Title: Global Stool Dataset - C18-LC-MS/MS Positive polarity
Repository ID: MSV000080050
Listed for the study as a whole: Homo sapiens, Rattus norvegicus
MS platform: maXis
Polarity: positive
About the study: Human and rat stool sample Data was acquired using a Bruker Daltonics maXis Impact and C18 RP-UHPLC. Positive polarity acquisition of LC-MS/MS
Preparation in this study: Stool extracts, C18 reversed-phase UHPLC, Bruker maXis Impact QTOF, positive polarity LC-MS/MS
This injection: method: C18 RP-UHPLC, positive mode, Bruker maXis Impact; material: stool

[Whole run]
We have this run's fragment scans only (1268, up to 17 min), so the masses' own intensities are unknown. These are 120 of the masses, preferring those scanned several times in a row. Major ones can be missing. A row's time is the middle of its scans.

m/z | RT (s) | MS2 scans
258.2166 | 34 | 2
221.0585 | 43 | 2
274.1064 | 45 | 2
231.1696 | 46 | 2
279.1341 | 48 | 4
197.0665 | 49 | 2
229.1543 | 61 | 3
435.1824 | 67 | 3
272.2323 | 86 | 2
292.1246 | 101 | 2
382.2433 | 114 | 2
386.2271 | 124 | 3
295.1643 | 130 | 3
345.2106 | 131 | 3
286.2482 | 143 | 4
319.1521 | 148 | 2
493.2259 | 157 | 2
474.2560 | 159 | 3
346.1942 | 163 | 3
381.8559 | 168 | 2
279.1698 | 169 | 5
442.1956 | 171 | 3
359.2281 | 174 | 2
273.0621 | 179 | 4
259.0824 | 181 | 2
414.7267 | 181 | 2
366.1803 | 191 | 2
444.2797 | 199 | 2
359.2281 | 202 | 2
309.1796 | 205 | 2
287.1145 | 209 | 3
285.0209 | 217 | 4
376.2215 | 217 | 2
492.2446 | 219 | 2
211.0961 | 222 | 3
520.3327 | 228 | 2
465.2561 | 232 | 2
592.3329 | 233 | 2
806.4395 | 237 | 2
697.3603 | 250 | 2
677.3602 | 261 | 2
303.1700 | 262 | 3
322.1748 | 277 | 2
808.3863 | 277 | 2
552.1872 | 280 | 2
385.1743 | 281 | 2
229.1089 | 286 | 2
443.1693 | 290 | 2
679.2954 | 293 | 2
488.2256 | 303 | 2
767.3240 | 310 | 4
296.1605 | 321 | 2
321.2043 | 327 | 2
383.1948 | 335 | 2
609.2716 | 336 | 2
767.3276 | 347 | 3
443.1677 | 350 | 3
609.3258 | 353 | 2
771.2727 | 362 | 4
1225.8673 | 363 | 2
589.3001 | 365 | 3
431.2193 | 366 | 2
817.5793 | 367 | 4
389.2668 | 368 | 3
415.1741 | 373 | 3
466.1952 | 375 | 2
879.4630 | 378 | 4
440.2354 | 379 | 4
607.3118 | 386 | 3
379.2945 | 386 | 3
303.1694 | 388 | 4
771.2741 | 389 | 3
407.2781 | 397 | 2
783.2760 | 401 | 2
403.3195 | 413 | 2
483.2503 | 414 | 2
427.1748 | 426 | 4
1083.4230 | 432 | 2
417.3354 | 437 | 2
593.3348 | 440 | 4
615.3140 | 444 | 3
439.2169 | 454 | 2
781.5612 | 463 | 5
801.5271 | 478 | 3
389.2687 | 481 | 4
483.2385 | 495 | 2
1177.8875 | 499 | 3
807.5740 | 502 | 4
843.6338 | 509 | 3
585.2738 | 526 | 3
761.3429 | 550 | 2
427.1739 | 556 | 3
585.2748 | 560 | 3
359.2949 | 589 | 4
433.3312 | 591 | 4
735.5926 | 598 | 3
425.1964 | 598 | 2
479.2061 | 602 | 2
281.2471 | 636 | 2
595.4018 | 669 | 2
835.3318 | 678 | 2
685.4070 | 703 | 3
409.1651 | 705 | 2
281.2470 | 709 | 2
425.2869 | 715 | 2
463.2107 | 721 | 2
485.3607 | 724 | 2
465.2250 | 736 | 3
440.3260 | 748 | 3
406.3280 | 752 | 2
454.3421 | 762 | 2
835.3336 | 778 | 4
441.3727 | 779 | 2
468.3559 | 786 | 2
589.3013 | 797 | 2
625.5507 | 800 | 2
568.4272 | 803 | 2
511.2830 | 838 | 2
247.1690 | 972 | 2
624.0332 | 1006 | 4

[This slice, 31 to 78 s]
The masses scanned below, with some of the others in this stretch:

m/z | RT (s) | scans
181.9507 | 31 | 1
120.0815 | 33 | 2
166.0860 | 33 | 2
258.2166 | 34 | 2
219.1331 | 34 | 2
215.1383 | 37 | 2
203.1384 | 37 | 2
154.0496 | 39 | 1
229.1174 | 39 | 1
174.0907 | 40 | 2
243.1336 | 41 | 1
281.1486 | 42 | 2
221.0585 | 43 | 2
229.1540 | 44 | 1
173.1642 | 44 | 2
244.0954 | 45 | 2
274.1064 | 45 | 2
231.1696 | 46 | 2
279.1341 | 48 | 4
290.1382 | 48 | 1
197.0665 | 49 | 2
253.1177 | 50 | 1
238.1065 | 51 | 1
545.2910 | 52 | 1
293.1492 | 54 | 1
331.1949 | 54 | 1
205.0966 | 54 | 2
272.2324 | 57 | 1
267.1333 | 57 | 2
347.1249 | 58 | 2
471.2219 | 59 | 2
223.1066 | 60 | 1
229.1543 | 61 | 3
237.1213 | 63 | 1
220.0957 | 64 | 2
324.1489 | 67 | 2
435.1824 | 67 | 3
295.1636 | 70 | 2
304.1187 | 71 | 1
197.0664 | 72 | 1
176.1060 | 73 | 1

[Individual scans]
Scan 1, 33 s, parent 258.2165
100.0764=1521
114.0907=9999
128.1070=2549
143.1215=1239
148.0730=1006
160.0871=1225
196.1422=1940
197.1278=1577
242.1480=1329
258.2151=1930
Ion C13H28N3O2+, likely [M+H]+ of C13H27N3O2; structure open.
Annotated peaks: 114.0907 C6H12NO+; 128.1070 C7H14NO+; 196.1422 C10H18N3O+; 258.2151 C13H28N3O2+ precursor

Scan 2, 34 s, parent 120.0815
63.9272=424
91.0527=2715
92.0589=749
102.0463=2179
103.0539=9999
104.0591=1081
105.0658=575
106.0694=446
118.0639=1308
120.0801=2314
Ion formula C8H10N+; adduct and structure open. A better scan would help confirm this.
Annotated peaks: 91.0527 C7H7+ (loss of CH3N); 102.0463 C8H6+•; 103.0539 C8H7+ (loss of NH3); 120.0801 C8H10N+ precursor

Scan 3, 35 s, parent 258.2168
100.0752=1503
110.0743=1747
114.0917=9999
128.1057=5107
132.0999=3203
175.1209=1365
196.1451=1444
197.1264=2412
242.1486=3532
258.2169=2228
Ion C13H28N3O2+, likely [M+H]+ of C13H27N3O2; structure open. A better scan would help confirm this.
Annotated peaks: 100.0752 C5H10NO+; 114.0917 C6H12NO+; 128.1057 C7H14NO+; 258.2169 C13H28N3O2+ precursor

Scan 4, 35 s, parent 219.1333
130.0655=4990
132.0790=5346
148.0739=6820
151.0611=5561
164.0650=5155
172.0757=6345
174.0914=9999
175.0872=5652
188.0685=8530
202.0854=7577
Tentative composition C9H19N2O4+. A better scan would help confirm this.

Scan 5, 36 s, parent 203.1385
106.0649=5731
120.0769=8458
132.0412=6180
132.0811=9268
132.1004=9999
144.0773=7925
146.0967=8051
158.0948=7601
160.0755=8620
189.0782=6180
Tentative composition C9H19N2O3+. A better scan would help confirm this. Some main peaks are unassigned, so the spectrum may be mixed.

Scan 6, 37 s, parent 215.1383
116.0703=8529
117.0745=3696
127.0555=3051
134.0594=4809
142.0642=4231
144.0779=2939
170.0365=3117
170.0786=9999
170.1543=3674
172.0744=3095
Tentative composition C10H19N2O3+. Some main peaks are unassigned, so the spectrum may be mixed.

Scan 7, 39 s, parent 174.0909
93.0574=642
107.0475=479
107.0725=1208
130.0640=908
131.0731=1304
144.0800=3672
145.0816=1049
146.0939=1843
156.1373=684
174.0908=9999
Ion C11H12NO+, likely [M+H]+ of C11H11NO; structure open.
Annotated peaks: 93.0574 C6H7N+•; 107.0475 C7H7O+ (loss of C4H5N); 107.0725 C7H9N+•; 130.0640 C9H8N+ (loss of C2H4O); 131.0731 C9H9N+•; 144.0800 C10H10N+ (loss of CH2O); 174.0908 C11H12NO+ precursor

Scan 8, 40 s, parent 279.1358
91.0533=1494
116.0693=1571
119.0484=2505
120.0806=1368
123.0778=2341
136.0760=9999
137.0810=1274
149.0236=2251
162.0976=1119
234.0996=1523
Small ions: 136.0760 C8H10NO+, 120.0806 C8H10N+, 116.0693 C5H10NO2+, 91.0533 C7H7+.

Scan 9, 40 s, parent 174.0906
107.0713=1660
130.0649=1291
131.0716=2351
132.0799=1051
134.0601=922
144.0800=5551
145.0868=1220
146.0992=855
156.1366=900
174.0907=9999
Ion formula C11H12NO+; adduct and structure open.
Annotated peaks: 107.0713 C7H9N+•; 130.0649 C9H8N+ (loss of C2H4O); 131.0716 C9H9N+•; 132.0799 C9H10N+ (loss of C2H2O); 134.0601 C8H8NO+ (loss of C3H4); 144.0800 C10H10N+ (loss of CH2O); 145.0868 C10H11N+•; 174.0907 C11H12NO+ precursor

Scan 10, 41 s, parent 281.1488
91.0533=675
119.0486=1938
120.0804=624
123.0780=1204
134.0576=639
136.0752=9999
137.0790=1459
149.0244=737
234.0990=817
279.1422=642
Likely Tyrosyl-Valine, CC(C)C(NC(=O)C(N)Cc1ccc(O)cc1)C(=O)O or a close isomer (C14H20N2O4, [M+H]+).
Structure candidates for C14H20N2O4 [M+H]+, most likely first: Tyrosyl-Valine, CC(C)C(NC(=O)C(N)Cc1ccc(O)cc1)C(=O)O (15%); 2-(5-aminopentanoylamino)-3-(4-hydroxyphenyl)propanoic acid, NCCCCC(=O)NC(Cc1ccc(O)cc1)C(=O)O (4%); Val-Tyr, CC(C)C(N)C(=O)NC(Cc1ccc(O)cc1)C(=O)O (3%); not listed (78%)
Annotated peaks: 91.0533 C7H7+; 119.0486 C8H7O+; 120.0804 C8H10N+; 136.0752 C8H10NO+

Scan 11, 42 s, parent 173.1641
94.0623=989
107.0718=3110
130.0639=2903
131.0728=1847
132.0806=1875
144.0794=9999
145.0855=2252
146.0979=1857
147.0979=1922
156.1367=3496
Mass differences fit NH3 to 156.1367.

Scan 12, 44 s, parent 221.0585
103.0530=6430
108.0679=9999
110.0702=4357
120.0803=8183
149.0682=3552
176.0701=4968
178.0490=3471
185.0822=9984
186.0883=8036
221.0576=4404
Tentative composition C10H10ClN4+.

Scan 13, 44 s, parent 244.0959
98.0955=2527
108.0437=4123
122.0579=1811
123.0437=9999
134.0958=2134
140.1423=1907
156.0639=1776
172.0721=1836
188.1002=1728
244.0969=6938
Tentative composition C14H14NO3+.

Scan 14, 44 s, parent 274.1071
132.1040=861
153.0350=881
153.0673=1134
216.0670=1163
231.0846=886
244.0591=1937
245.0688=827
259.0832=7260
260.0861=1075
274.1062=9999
Ion C15H16NO4+, likely [M+H]+ of C15H15NO4; structure open.
Annotated peaks: 244.0591 C13H10NO4+ (loss of C2H6); 245.0688 C13H11NO4+•; 259.0832 C14H13NO4+•; 274.1062 C15H16NO4+ precursor

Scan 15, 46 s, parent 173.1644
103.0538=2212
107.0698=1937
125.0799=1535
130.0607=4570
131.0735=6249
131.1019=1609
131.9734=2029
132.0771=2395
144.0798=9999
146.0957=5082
No confident match or formula.

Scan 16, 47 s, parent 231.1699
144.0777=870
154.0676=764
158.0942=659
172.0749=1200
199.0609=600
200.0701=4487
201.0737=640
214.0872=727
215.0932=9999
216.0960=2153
Tentative composition C11H23N2O3+. A better scan would help confirm this. Some main peaks are unassigned, so the spectrum may be mixed.

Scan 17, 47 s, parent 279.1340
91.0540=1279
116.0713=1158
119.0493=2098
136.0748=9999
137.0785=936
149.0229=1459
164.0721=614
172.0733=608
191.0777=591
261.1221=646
Ion C14H19N2O4+, likely [M+H]+ of C14H18N2O4; structure open.
Annotated peaks: 91.0540 C7H7+; 119.0493 C8H7O+; 136.0748 C8H10NO+; 149.0229 C8H5O3+; 261.1221 C14H17N2O3+ (loss of H2O)

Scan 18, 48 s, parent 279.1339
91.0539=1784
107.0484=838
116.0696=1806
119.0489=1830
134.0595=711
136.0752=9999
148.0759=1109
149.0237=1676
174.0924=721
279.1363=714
Ion C14H19N2O4+, likely [M+H]+ of C14H18N2O4; structure open.
Annotated peaks: 91.0539 C7H7+; 107.0484 C7H7O+; 116.0696 C5H10NO2+; 119.0489 C8H7O+; 134.0595 C8H8NO+; 136.0752 C8H10NO+; 148.0759 C9H10NO+; 149.0237 C8H5O3+

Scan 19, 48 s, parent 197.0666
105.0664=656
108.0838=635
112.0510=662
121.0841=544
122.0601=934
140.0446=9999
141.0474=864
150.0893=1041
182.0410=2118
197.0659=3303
Tentatively 1,7-dimethyluric acid, Cn1c(=O)[nH]c2[nH]c(=O)n(C)c2c1=O (C7H8N4O3, [M+H]+).
Structure candidates for C7H8N4O3 [M+H]+, most likely first: 1,7-dimethyluric acid, Cn1c(=O)[nH]c2[nH]c(=O)n(C)c2c1=O (56%); 1,9-dimethyluric acid, Cn1c(=O)[nH]c2c([nH]c(=O)n2C)c1=O (14%); not listed (30%)
Annotated peaks: 140.0446 C5H6N3O2+ (loss of C2H3NO); 197.0659 C7H9N4O3+ precursor

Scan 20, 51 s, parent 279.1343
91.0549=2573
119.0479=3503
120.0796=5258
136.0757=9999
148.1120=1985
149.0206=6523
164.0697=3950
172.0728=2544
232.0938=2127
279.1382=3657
Ion C14H19N2O4+, likely [M+H]+ of C14H18N2O4; structure open. A better scan would help confirm this.
Annotated peaks: 91.0549 C7H7+; 119.0479 C8H7O+; 120.0796 C8H10N+; 136.0757 C8H10NO+; 148.1120 C10H14N+; 164.0697 C9H10NO2+

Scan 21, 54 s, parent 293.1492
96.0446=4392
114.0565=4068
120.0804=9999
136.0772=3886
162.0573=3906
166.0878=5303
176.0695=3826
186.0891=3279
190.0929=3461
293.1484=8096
Tentative composition C15H21N2O4+.

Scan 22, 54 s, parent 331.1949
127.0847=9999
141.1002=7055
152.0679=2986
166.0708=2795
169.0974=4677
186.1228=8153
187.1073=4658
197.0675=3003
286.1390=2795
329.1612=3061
Not annotated.

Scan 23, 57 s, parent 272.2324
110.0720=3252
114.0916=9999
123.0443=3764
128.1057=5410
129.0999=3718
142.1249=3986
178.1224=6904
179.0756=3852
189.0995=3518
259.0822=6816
Small ions: 114.0916 C6H12NO+.

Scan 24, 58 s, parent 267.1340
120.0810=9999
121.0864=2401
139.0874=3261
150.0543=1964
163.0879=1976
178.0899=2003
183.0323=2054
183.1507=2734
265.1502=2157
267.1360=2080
Tentative composition C13H19N2O4+.

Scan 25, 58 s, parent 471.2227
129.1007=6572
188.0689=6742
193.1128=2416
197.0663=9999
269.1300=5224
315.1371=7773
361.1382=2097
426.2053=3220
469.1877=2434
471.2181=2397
Not annotated.

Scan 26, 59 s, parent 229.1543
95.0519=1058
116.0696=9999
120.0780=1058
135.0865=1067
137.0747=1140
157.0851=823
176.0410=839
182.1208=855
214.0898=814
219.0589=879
Tentative composition C11H21N2O3+.
Annotated peaks: 116.0696 C5H10NO2+; 157.0851 C8H13O3+ (loss of C3H8N2)

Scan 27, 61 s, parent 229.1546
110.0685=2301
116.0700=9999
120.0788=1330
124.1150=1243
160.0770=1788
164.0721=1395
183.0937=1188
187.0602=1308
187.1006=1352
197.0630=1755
Tentative composition C11H21N2O3+.

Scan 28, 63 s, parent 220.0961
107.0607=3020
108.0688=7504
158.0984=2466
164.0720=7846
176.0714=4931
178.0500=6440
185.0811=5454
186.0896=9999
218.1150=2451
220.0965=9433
Tentative composition C12H14NO3+.

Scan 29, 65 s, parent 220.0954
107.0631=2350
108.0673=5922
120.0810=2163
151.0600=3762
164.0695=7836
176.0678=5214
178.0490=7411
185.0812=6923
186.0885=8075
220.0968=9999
Tentative composition C12H14NO3+. Some main peaks are unassigned, so the spectrum may be mixed.

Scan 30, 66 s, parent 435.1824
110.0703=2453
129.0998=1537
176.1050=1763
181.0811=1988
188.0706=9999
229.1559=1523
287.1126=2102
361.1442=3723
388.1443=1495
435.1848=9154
Small ions: 110.0703 C5H8N3+.

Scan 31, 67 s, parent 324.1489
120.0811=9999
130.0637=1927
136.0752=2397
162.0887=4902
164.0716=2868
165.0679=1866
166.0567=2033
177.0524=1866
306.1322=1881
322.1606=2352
Small ions: 120.0811 C8H10N+.

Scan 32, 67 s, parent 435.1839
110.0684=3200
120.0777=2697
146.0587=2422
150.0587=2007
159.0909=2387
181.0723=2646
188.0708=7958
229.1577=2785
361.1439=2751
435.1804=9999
Small ions: 159.0909 C10H11N2+.

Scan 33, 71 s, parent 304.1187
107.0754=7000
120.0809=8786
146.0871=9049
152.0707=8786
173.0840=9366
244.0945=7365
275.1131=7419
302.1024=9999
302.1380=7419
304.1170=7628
Tentative composition C16H18NO5+.

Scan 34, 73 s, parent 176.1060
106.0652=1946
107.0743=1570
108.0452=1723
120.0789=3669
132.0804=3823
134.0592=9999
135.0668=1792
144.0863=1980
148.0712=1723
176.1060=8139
Ion C11H14NO+, likely [M+H]+ of C11H13NO; structure open.
Annotated peaks: 106.0652 C7H8N+ (loss of C4H6O); 132.0804 C9H10N+ (loss of C2H4O); 134.0592 C8H8NO+ (loss of C3H6); 135.0668 C8H9NO+•; 176.1060 C11H14NO+ precursor

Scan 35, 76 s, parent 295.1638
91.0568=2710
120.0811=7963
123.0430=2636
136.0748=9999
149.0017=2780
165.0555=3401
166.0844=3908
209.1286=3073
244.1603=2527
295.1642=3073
Ion C15H23N2O4+, likely [M+H]+ of C15H22N2O4; structure open. A better scan would help confirm this.
Annotated peaks: 120.0811 C8H10N+; 123.0430 C7H7O2+; 136.0748 C8H10NO+; 165.0555 C12H7N+•; 166.0844 C9H12NO2+; 209.1286 C11H17N2O2+ (loss of C4H6O2); 295.1642 C15H23N2O4+ precursor

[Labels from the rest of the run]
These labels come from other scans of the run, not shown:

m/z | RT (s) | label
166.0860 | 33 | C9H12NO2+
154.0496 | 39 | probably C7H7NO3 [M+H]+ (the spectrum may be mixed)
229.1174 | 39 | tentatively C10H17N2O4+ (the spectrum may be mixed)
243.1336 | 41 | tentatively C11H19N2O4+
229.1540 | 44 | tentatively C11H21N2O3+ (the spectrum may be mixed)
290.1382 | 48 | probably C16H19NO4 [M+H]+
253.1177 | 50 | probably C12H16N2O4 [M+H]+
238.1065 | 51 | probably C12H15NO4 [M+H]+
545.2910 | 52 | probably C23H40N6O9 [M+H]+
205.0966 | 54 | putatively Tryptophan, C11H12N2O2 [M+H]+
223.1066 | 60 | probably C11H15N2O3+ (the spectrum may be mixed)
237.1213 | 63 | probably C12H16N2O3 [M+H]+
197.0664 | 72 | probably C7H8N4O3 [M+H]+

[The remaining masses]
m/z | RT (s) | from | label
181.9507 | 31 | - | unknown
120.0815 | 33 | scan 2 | probably C8H10N+
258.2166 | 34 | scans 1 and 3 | probably C13H27N3O2 [M+H]+
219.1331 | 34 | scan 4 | tentatively C9H19N2O4+
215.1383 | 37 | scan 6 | tentatively C10H19N2O3+ (the spectrum may be mixed)
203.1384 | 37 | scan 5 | tentatively C9H19N2O3+ (the spectrum may be mixed)
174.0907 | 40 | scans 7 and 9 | probably C11H11NO [M+H]+
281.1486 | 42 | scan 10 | likely Tyrosyl-Valine or an isomer, C14H20N2O4 [M+H]+
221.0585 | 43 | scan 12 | tentatively C10H10ClN4+
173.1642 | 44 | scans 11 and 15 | unknown
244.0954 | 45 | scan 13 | tentatively C14H14NO3+
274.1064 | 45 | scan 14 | probably C15H15NO4 [M+H]+
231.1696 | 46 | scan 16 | tentatively C11H23N2O3+ (the spectrum may be mixed)
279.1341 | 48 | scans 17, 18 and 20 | probably C14H18N2O4 [M+H]+
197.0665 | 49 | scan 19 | tentatively 1,7-dimethyluric acid, C7H8N4O3 [M+H]+
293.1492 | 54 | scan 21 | tentatively C15H21N2O4+
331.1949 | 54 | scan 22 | unknown
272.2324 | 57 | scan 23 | unknown
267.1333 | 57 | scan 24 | tentatively C13H19N2O4+
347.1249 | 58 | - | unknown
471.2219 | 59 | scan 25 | unknown
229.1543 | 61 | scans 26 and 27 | tentatively C11H21N2O3+
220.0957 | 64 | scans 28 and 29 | tentatively C12H14NO3+
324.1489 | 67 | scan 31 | unknown
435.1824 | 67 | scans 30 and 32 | unknown
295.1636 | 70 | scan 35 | probably C15H22N2O4 [M+H]+
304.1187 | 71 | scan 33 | tentatively C16H18NO5+
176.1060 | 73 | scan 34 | probably C11H13NO [M+H]+